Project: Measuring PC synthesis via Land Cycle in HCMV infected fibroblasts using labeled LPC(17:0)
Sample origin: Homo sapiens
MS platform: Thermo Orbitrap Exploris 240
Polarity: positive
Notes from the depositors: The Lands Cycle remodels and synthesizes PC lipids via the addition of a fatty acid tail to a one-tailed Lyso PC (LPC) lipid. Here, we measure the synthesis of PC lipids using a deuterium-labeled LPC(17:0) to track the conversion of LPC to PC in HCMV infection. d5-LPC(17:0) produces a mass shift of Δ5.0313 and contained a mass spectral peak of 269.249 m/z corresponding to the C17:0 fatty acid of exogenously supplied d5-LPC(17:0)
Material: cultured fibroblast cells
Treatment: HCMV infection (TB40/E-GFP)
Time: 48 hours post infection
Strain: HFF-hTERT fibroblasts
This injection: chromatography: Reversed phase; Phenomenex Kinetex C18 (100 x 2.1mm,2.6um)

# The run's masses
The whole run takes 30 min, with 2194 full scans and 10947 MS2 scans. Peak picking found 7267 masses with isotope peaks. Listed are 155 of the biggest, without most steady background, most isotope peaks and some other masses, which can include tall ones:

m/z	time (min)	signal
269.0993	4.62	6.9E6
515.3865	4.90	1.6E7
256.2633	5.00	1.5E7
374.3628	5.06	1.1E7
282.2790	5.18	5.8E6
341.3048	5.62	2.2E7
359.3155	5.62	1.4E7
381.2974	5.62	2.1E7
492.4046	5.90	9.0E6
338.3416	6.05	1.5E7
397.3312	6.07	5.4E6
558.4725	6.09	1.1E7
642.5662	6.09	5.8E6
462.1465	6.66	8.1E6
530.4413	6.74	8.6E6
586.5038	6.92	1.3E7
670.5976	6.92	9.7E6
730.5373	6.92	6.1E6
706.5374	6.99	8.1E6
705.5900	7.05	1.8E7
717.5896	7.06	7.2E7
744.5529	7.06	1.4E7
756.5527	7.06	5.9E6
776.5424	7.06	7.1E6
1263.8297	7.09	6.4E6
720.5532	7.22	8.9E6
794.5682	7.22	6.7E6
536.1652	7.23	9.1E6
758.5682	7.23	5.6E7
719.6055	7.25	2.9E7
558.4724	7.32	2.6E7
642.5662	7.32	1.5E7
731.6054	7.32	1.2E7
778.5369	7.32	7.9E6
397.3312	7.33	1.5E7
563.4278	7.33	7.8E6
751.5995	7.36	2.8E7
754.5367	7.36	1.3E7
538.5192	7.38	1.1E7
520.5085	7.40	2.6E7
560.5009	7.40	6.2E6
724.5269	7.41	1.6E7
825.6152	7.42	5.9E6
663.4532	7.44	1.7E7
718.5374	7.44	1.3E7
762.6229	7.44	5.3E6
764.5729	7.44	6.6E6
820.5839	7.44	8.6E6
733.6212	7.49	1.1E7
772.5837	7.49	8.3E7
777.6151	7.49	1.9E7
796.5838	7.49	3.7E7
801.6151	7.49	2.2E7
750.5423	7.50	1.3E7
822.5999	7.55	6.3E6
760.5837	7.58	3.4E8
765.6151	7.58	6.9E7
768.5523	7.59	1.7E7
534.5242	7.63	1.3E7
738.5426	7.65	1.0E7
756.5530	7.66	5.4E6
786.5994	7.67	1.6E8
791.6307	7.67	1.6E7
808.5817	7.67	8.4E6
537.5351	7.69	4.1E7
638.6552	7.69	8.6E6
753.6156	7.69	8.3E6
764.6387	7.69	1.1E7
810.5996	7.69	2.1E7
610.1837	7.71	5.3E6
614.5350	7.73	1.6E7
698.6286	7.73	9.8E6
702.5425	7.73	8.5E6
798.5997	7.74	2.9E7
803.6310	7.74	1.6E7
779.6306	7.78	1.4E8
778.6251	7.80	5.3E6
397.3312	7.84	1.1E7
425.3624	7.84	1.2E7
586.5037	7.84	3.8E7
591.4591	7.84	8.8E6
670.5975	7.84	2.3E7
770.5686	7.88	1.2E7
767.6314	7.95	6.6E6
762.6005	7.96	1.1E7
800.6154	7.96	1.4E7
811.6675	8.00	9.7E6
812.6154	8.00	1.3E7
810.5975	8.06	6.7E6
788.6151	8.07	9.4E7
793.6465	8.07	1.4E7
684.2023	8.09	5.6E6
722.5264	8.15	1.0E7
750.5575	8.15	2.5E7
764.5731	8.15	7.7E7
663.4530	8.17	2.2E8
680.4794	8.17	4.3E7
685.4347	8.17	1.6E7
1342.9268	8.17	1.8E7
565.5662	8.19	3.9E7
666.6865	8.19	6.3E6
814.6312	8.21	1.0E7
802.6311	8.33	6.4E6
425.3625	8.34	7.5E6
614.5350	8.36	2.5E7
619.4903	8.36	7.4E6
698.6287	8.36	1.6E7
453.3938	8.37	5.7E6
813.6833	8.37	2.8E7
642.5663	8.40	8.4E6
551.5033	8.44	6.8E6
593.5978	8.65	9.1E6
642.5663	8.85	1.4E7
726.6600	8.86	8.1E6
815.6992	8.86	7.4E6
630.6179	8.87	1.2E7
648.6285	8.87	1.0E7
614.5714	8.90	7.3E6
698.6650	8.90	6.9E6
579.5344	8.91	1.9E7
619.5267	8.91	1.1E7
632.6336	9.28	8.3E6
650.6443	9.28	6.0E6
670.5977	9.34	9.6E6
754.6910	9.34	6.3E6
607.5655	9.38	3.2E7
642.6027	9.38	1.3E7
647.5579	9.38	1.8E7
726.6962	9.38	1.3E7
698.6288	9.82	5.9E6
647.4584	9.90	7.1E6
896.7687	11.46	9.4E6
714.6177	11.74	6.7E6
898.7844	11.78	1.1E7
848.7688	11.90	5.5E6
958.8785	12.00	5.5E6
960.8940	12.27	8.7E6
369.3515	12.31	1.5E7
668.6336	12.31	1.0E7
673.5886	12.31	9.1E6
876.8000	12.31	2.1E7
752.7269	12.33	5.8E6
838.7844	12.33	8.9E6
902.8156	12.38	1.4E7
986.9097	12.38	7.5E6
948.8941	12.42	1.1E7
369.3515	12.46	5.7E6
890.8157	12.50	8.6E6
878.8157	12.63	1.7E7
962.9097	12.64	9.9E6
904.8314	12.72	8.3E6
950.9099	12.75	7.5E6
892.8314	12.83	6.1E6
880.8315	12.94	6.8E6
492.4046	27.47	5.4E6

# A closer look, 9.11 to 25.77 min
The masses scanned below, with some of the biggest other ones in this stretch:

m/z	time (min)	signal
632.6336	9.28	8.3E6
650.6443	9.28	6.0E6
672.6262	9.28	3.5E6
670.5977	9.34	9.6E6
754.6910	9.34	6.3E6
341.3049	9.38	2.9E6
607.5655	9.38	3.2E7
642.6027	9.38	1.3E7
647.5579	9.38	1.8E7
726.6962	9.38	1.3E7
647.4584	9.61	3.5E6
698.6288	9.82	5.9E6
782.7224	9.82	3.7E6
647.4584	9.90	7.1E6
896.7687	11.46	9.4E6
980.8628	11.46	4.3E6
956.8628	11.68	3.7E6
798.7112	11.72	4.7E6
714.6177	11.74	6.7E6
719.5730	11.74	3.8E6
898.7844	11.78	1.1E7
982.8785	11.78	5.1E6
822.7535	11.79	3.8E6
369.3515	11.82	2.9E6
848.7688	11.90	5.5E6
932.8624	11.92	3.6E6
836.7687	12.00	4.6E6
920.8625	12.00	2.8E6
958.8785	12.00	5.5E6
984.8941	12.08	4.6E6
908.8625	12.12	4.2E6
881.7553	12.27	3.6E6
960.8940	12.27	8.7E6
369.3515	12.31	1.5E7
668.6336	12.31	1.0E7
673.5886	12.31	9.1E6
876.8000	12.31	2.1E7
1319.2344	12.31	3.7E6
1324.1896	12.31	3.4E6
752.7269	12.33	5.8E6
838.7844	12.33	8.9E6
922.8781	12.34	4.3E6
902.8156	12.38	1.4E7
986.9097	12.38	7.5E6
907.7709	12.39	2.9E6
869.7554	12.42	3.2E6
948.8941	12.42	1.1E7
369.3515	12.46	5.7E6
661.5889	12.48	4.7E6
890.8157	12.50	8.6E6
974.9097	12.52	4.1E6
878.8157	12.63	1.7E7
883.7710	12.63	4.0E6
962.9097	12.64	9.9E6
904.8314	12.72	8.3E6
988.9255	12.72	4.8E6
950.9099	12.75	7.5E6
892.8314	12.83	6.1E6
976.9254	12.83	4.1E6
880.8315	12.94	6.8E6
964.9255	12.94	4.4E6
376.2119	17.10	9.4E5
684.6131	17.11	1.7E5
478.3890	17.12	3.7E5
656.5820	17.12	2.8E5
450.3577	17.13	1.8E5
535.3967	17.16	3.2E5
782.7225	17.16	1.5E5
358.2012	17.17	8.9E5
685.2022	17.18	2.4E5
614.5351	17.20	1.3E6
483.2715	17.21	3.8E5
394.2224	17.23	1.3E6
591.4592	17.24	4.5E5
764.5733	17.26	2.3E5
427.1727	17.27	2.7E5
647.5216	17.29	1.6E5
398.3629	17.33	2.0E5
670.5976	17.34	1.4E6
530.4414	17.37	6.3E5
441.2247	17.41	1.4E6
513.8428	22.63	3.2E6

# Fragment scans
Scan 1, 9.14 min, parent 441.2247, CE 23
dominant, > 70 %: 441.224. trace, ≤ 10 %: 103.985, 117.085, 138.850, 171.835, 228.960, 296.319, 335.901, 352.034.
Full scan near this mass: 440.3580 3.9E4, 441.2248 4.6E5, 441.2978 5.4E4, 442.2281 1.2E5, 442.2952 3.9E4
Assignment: Ion formula probably C24H34NaO6+. This ion alone may not settle the call.

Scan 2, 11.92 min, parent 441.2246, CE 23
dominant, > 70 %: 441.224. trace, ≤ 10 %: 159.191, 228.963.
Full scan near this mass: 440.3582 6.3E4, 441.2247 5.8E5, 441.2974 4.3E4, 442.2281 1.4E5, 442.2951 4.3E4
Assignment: Ion formula probably C24H34NaO6+. This ion alone may not settle the call.

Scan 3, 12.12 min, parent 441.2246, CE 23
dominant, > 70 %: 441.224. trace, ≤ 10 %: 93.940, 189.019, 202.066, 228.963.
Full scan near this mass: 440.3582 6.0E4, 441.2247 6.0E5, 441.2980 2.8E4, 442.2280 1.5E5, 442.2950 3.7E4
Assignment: Ion formula probably C24H34NaO6+.

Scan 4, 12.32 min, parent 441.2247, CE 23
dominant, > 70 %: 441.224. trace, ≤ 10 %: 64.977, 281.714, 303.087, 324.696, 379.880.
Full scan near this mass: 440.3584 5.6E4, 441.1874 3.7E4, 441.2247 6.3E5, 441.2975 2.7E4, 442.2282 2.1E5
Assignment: Ion formula probably C24H34NaO6+.

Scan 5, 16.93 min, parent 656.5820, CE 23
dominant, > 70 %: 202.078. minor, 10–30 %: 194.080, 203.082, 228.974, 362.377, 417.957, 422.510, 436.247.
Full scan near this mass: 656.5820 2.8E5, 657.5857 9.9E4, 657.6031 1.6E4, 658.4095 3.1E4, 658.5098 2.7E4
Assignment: Ion formula probably C39H78NO6+. This scan alone may not settle the call.

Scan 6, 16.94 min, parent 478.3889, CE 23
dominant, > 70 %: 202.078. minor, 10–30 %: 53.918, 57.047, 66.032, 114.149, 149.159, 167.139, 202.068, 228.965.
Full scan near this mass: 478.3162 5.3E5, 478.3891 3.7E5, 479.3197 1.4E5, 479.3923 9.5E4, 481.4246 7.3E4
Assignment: Ion formula probably C29H52NO4+. This scan alone may not settle the call. Some main peaks are unassigned, so the spectrum may be mixed. The spectrum may be mixed.

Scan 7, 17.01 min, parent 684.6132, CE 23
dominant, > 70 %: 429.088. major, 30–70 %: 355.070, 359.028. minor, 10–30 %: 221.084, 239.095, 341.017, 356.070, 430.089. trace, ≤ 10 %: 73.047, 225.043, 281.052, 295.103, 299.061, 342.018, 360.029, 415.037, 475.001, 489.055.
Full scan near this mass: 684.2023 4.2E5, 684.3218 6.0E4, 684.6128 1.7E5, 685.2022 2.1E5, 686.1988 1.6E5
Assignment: Likely siloxane background ion. Estimated probability 0.95. The spectrum may be mixed.

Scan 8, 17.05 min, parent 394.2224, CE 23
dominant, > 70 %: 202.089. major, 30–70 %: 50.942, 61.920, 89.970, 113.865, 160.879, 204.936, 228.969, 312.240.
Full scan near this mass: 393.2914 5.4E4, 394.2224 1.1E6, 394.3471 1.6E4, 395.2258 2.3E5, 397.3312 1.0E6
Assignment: Ion formula probably C21H32NO6+. This scan alone may not settle the call. Some main peaks are unassigned, so the spectrum may be mixed.

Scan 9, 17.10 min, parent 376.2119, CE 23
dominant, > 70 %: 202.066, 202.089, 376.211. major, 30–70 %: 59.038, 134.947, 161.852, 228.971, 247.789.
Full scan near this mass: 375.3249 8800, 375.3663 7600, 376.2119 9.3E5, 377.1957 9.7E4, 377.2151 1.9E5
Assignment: Ion formula probably C21H30NO5+. This scan alone may not settle the call. Some main peaks are unassigned, so the spectrum may be mixed.

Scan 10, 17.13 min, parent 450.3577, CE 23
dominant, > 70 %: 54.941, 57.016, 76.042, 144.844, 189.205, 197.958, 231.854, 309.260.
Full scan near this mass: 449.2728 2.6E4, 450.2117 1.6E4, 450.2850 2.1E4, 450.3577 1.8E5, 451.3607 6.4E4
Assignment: Ion formula probably C27H48NO4+. Some main peaks are unassigned, so the spectrum may be mixed.

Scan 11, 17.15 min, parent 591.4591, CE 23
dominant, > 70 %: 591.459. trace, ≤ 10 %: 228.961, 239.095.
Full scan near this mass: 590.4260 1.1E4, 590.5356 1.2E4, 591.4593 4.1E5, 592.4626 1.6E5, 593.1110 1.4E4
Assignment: Ion formula probably C34H64NaO6+. This scan alone may not settle the call.

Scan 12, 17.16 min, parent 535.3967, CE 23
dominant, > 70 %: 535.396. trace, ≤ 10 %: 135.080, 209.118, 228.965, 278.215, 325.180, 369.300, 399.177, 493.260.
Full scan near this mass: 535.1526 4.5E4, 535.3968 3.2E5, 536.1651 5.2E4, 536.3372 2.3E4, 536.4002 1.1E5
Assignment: Ion formula probably C30H56NaO6+. This ion alone may not settle the call.

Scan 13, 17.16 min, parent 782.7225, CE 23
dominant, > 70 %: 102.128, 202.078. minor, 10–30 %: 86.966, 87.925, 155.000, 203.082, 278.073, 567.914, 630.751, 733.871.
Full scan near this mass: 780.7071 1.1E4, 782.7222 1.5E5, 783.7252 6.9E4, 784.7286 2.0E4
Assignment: Ion formula probably C48H96NO6+.

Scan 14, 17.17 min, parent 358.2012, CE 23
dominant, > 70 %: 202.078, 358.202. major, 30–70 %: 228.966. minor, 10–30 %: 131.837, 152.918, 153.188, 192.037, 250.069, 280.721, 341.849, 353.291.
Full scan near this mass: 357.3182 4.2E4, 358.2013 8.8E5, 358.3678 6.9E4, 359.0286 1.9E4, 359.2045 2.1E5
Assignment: Ion formula probably C21H28NO4+. This scan alone may not settle the call.

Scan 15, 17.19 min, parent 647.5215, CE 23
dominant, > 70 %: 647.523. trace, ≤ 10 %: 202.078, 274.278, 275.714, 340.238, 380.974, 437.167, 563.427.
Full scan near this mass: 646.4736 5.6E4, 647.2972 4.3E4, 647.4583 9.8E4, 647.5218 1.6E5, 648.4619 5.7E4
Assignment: The ion is C38H72NaO6+. This ion alone may not settle the call.

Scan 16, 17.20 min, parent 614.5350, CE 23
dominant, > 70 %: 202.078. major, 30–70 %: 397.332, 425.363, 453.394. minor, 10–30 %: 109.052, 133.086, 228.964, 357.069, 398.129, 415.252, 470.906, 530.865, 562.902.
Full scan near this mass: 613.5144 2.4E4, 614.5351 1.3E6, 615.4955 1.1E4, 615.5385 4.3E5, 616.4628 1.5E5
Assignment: The ion is C36H72NO6+.

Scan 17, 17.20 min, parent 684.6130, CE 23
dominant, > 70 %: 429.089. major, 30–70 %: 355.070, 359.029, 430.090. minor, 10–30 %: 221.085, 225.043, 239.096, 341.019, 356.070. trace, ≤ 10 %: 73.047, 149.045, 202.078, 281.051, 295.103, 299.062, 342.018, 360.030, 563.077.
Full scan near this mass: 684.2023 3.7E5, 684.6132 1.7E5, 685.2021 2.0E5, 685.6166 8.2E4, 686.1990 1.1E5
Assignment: Likely siloxane background ion. Estimated probability 0.95. The spectrum may be mixed.

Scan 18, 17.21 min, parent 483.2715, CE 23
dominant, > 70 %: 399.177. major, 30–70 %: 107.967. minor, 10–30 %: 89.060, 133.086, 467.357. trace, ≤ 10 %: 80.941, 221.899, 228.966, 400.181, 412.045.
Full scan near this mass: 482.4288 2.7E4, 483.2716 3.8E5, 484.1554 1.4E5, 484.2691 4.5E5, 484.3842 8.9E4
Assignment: Unassigned.

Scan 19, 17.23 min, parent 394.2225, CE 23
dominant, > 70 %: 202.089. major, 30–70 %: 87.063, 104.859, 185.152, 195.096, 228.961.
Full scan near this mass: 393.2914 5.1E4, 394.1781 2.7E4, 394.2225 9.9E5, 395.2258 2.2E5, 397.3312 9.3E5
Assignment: Ion formula probably C21H32NO6+. This scan alone may not settle the call.

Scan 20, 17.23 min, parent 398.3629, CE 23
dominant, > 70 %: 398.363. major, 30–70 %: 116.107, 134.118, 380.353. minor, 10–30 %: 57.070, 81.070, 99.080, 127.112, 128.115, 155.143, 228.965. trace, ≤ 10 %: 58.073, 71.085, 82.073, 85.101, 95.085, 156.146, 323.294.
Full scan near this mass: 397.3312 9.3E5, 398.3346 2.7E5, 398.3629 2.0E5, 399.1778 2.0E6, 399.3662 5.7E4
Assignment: Precursor loses H2O to 380.353. Ranked ion formulas (unconfirmed): C24H48NO3+, score 0.95. Top candidate: [M+H]+ of C24H47NO3. Assuming C24H48NO3+: fragments: 380.353 C24H46NO2+, 323.294 C21H39O2+, 155.143 C10H19O+, 134.118 C6H16NO2+, 127.112 C8H15O+, 116.107 C6H14NO+, 99.080 C6H11O+, 95.085 C7H11+, 85.101 C6H13+, 81.070 C6H9+, 71.085 C5H11+, 57.070 C4H9+. The spectrum may be mixed.

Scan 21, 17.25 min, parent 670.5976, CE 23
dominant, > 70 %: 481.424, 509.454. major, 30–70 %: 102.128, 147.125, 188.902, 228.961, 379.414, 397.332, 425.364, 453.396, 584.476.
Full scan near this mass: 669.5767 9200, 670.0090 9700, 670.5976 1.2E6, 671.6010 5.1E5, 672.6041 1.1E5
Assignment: The ion is C40H80NO6+.

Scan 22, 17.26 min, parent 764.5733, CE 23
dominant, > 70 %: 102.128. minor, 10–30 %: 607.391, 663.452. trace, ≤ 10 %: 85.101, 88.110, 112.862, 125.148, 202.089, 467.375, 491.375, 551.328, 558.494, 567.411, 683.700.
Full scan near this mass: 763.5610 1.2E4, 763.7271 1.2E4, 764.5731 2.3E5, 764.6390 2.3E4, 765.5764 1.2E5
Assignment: No confident match or formula.

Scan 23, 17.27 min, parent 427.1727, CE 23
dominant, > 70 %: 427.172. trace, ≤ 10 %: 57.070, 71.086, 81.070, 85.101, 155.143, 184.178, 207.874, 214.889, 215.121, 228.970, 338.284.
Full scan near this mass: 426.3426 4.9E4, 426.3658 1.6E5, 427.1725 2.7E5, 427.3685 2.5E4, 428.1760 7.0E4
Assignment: Ion formula probably C22H28NaO7+. This ion alone may not settle the call. Estimated probability 0.64.
Assigned peaks:
427.172 = C22H28NaO7+ (precursor)
155.143 = C10H19O+
85.101 = C6H13+
81.070 = C6H9+
71.086 = C5H11+
57.070 = C4H9+

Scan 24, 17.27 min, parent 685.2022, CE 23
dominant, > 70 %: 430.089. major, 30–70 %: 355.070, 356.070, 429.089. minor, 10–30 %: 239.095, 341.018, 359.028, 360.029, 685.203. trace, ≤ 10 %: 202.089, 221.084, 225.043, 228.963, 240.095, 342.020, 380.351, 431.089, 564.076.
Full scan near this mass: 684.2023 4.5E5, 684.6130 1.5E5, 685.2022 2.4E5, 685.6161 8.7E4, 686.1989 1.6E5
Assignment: Likely siloxane background ion. Estimated probability 0.95. The spectrum may be mixed.

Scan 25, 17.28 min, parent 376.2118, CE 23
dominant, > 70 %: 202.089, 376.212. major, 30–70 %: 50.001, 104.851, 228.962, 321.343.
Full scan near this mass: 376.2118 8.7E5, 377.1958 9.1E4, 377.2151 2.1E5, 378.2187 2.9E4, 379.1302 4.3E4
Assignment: Ion formula probably C21H30NO5+. This scan alone may not settle the call. Some main peaks are unassigned, so the spectrum may be mixed.

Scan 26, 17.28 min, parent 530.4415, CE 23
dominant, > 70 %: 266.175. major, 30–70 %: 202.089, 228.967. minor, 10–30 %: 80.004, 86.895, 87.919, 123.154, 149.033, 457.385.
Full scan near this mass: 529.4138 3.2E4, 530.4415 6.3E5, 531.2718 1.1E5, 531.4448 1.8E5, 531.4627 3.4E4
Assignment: The ion is C30H60NO6+. This scan alone may not settle the call. Some main peaks are unassigned, so the spectrum may be mixed.

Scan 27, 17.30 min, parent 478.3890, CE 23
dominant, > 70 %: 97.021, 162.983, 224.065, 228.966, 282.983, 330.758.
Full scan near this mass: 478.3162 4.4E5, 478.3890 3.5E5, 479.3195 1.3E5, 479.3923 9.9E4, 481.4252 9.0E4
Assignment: Ion formula probably C29H52NO4+. This scan alone may not settle the call. Some main peaks are unassigned, so the spectrum may be mixed. The spectrum may be mixed.

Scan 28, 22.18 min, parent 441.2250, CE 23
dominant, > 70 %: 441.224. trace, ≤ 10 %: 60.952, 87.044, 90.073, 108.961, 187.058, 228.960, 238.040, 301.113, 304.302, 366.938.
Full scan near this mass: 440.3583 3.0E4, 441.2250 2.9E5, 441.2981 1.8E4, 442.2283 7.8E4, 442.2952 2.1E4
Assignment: Ion formula probably C24H34NaO6+. This scan alone may not settle the call.

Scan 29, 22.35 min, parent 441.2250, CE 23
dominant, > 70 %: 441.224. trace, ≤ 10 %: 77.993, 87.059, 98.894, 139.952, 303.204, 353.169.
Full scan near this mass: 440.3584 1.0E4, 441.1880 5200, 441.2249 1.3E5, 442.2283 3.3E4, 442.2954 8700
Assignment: Ion formula probably C24H34NaO6+. This scan alone may not settle the call.

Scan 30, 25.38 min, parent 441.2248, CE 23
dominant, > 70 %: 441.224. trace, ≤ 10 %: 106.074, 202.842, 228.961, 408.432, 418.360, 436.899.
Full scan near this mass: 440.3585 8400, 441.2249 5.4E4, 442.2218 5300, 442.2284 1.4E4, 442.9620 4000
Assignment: The ion is C24H34NaO6+. This scan alone may not settle the call.

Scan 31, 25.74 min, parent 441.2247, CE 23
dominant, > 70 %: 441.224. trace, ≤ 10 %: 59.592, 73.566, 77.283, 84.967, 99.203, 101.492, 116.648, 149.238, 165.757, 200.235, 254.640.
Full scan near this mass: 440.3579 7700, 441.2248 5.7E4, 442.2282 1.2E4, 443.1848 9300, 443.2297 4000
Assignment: Ion formula probably C24H34NaO6+. This ion alone may not settle the call.

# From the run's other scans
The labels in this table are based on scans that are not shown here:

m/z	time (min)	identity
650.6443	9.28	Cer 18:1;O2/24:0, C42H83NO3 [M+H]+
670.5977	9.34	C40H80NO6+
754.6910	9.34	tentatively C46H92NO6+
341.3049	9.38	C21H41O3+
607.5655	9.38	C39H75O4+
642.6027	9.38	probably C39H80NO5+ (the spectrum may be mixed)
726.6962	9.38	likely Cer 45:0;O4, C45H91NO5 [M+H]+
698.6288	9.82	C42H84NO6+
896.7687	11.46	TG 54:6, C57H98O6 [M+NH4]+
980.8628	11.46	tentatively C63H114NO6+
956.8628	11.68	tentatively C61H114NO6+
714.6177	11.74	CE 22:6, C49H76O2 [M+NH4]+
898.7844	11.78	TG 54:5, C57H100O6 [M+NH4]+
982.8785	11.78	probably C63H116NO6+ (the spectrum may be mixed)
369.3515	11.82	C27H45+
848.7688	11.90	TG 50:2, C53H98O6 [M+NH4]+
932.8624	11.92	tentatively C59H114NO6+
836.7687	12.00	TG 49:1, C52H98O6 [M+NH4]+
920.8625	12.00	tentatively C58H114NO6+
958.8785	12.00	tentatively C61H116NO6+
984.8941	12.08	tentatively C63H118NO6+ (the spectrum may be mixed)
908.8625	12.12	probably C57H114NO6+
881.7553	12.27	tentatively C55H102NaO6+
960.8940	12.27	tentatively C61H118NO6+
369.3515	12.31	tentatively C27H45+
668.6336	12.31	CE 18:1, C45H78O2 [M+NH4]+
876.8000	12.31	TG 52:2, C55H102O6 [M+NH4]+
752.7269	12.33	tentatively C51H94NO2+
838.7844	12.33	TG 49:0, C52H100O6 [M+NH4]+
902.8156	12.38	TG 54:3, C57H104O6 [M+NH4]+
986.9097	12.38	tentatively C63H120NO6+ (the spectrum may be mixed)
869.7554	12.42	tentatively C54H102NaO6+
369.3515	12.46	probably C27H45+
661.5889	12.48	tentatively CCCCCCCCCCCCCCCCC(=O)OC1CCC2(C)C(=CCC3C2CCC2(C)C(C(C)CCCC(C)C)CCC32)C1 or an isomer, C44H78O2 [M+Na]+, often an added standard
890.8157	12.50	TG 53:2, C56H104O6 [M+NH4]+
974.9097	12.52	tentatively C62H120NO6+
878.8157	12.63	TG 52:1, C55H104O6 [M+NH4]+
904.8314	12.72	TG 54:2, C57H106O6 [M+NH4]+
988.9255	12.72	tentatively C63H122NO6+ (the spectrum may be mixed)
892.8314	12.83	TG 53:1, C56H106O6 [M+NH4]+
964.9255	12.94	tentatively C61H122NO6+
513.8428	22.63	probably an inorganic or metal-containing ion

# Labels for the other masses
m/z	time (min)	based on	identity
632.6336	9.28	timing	probably [M+H-H2O]+ of the molecule that gives 650.6443 (Cer 18:1;O2/24:0)
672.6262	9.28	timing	probably [M+Na]+ of the molecule that gives 650.6443 (Cer 18:1;O2/24:0)
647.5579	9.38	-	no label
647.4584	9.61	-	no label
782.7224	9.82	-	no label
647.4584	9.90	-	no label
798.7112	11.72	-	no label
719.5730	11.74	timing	probably [M+Na]+ of the molecule that gives 714.6177 (CE 22:6)
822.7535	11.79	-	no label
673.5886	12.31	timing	probably [M+Na]+ of the molecule that gives 668.6336 (CE 18:1)
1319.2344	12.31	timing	probably [2M+NH4]+ of the molecule that gives 668.6336 (CE 18:1)
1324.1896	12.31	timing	probably [2M+Na]+ of the molecule that gives 668.6336 (CE 18:1)
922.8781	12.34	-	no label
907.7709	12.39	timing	probably [M+Na]+ of the molecule that gives 902.8156 (TG 54:3)
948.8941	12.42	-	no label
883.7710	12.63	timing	probably [M+Na]+ of the molecule that gives 878.8157 (TG 52:1)
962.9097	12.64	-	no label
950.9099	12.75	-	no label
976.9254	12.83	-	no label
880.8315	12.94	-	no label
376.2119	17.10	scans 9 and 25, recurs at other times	tentatively C21H30NO5+ (the spectrum may be mixed) (perhaps background, or a peak's tail)
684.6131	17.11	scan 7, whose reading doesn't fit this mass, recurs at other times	no label (perhaps background, or a peak's tail)
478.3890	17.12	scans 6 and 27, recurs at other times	tentatively C29H52NO4+ (the spectrum may be mixed) (perhaps background, or a peak's tail)
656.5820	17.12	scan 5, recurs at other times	tentatively C39H78NO6+ (perhaps background, or a peak's tail)
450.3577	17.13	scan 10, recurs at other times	tentatively C27H48NO4+ (the spectrum may be mixed) (perhaps background, or a peak's tail)
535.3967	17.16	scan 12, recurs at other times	tentatively C30H56NaO6+ (perhaps background, or a peak's tail)
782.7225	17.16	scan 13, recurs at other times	tentatively C48H96NO6+ (perhaps background, or a peak's tail)
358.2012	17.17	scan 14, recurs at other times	tentatively C21H28NO4+ (perhaps background, or a peak's tail)
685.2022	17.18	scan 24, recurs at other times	probably a siloxane background ion (perhaps background, or a peak's tail)
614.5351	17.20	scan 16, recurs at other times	probably C36H72NO6+ (perhaps background, or a peak's tail)
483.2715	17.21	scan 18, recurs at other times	no label (perhaps background, or a peak's tail)
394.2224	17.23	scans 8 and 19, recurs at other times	tentatively C21H32NO6+ (the spectrum may be mixed) (perhaps background, or a peak's tail)
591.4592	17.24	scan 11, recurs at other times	tentatively C34H64NaO6+ (perhaps background, or a peak's tail)
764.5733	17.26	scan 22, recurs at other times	no label (perhaps background, or a peak's tail)
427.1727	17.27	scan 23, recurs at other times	tentatively C22H28NaO7+ (perhaps background, or a peak's tail)
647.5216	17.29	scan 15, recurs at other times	probably C38H72NaO6+ (perhaps background, or a peak's tail)
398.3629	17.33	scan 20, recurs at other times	no label (perhaps background, or a peak's tail)
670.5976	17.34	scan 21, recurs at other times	probably C40H80NO6+ (perhaps background, or a peak's tail)
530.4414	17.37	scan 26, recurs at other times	probably C30H60NO6+ (the spectrum may be mixed) (perhaps background, or a peak's tail)
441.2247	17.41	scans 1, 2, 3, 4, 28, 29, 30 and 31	tentatively C24H34NaO6+

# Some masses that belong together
- At 9.28 min, 3 masses probably come from one molecule, Cer 18:1;O2/24:0 (C42H83NO3): 650.6443 [M+H]+, 672.6262 [M+Na]+ and 632.6336 [M+H-H2O]+.
- At 11.74 min, 2 masses probably come from one molecule, CE 22:6 (C49H76O2): 714.6177 [M+NH4]+ and 719.5730 [M+Na]+.
- At 12.31 min, 4 masses probably come from one molecule, CE 18:1 (C45H78O2): 668.6336 [M+NH4]+, 673.5886 [M+Na]+, 1324.1896 [2M+Na]+ and 1319.2344 [2M+NH4]+.
- At 12.38 min, 2 masses probably come from one molecule, TG 54:3 (C57H104O6): 902.8156 [M+NH4]+ and 907.7709 [M+Na]+.
- At 12.63 min, 2 masses probably come from one molecule, TG 52:1 (C55H104O6): 878.8157 [M+NH4]+ and 883.7710 [M+Na]+.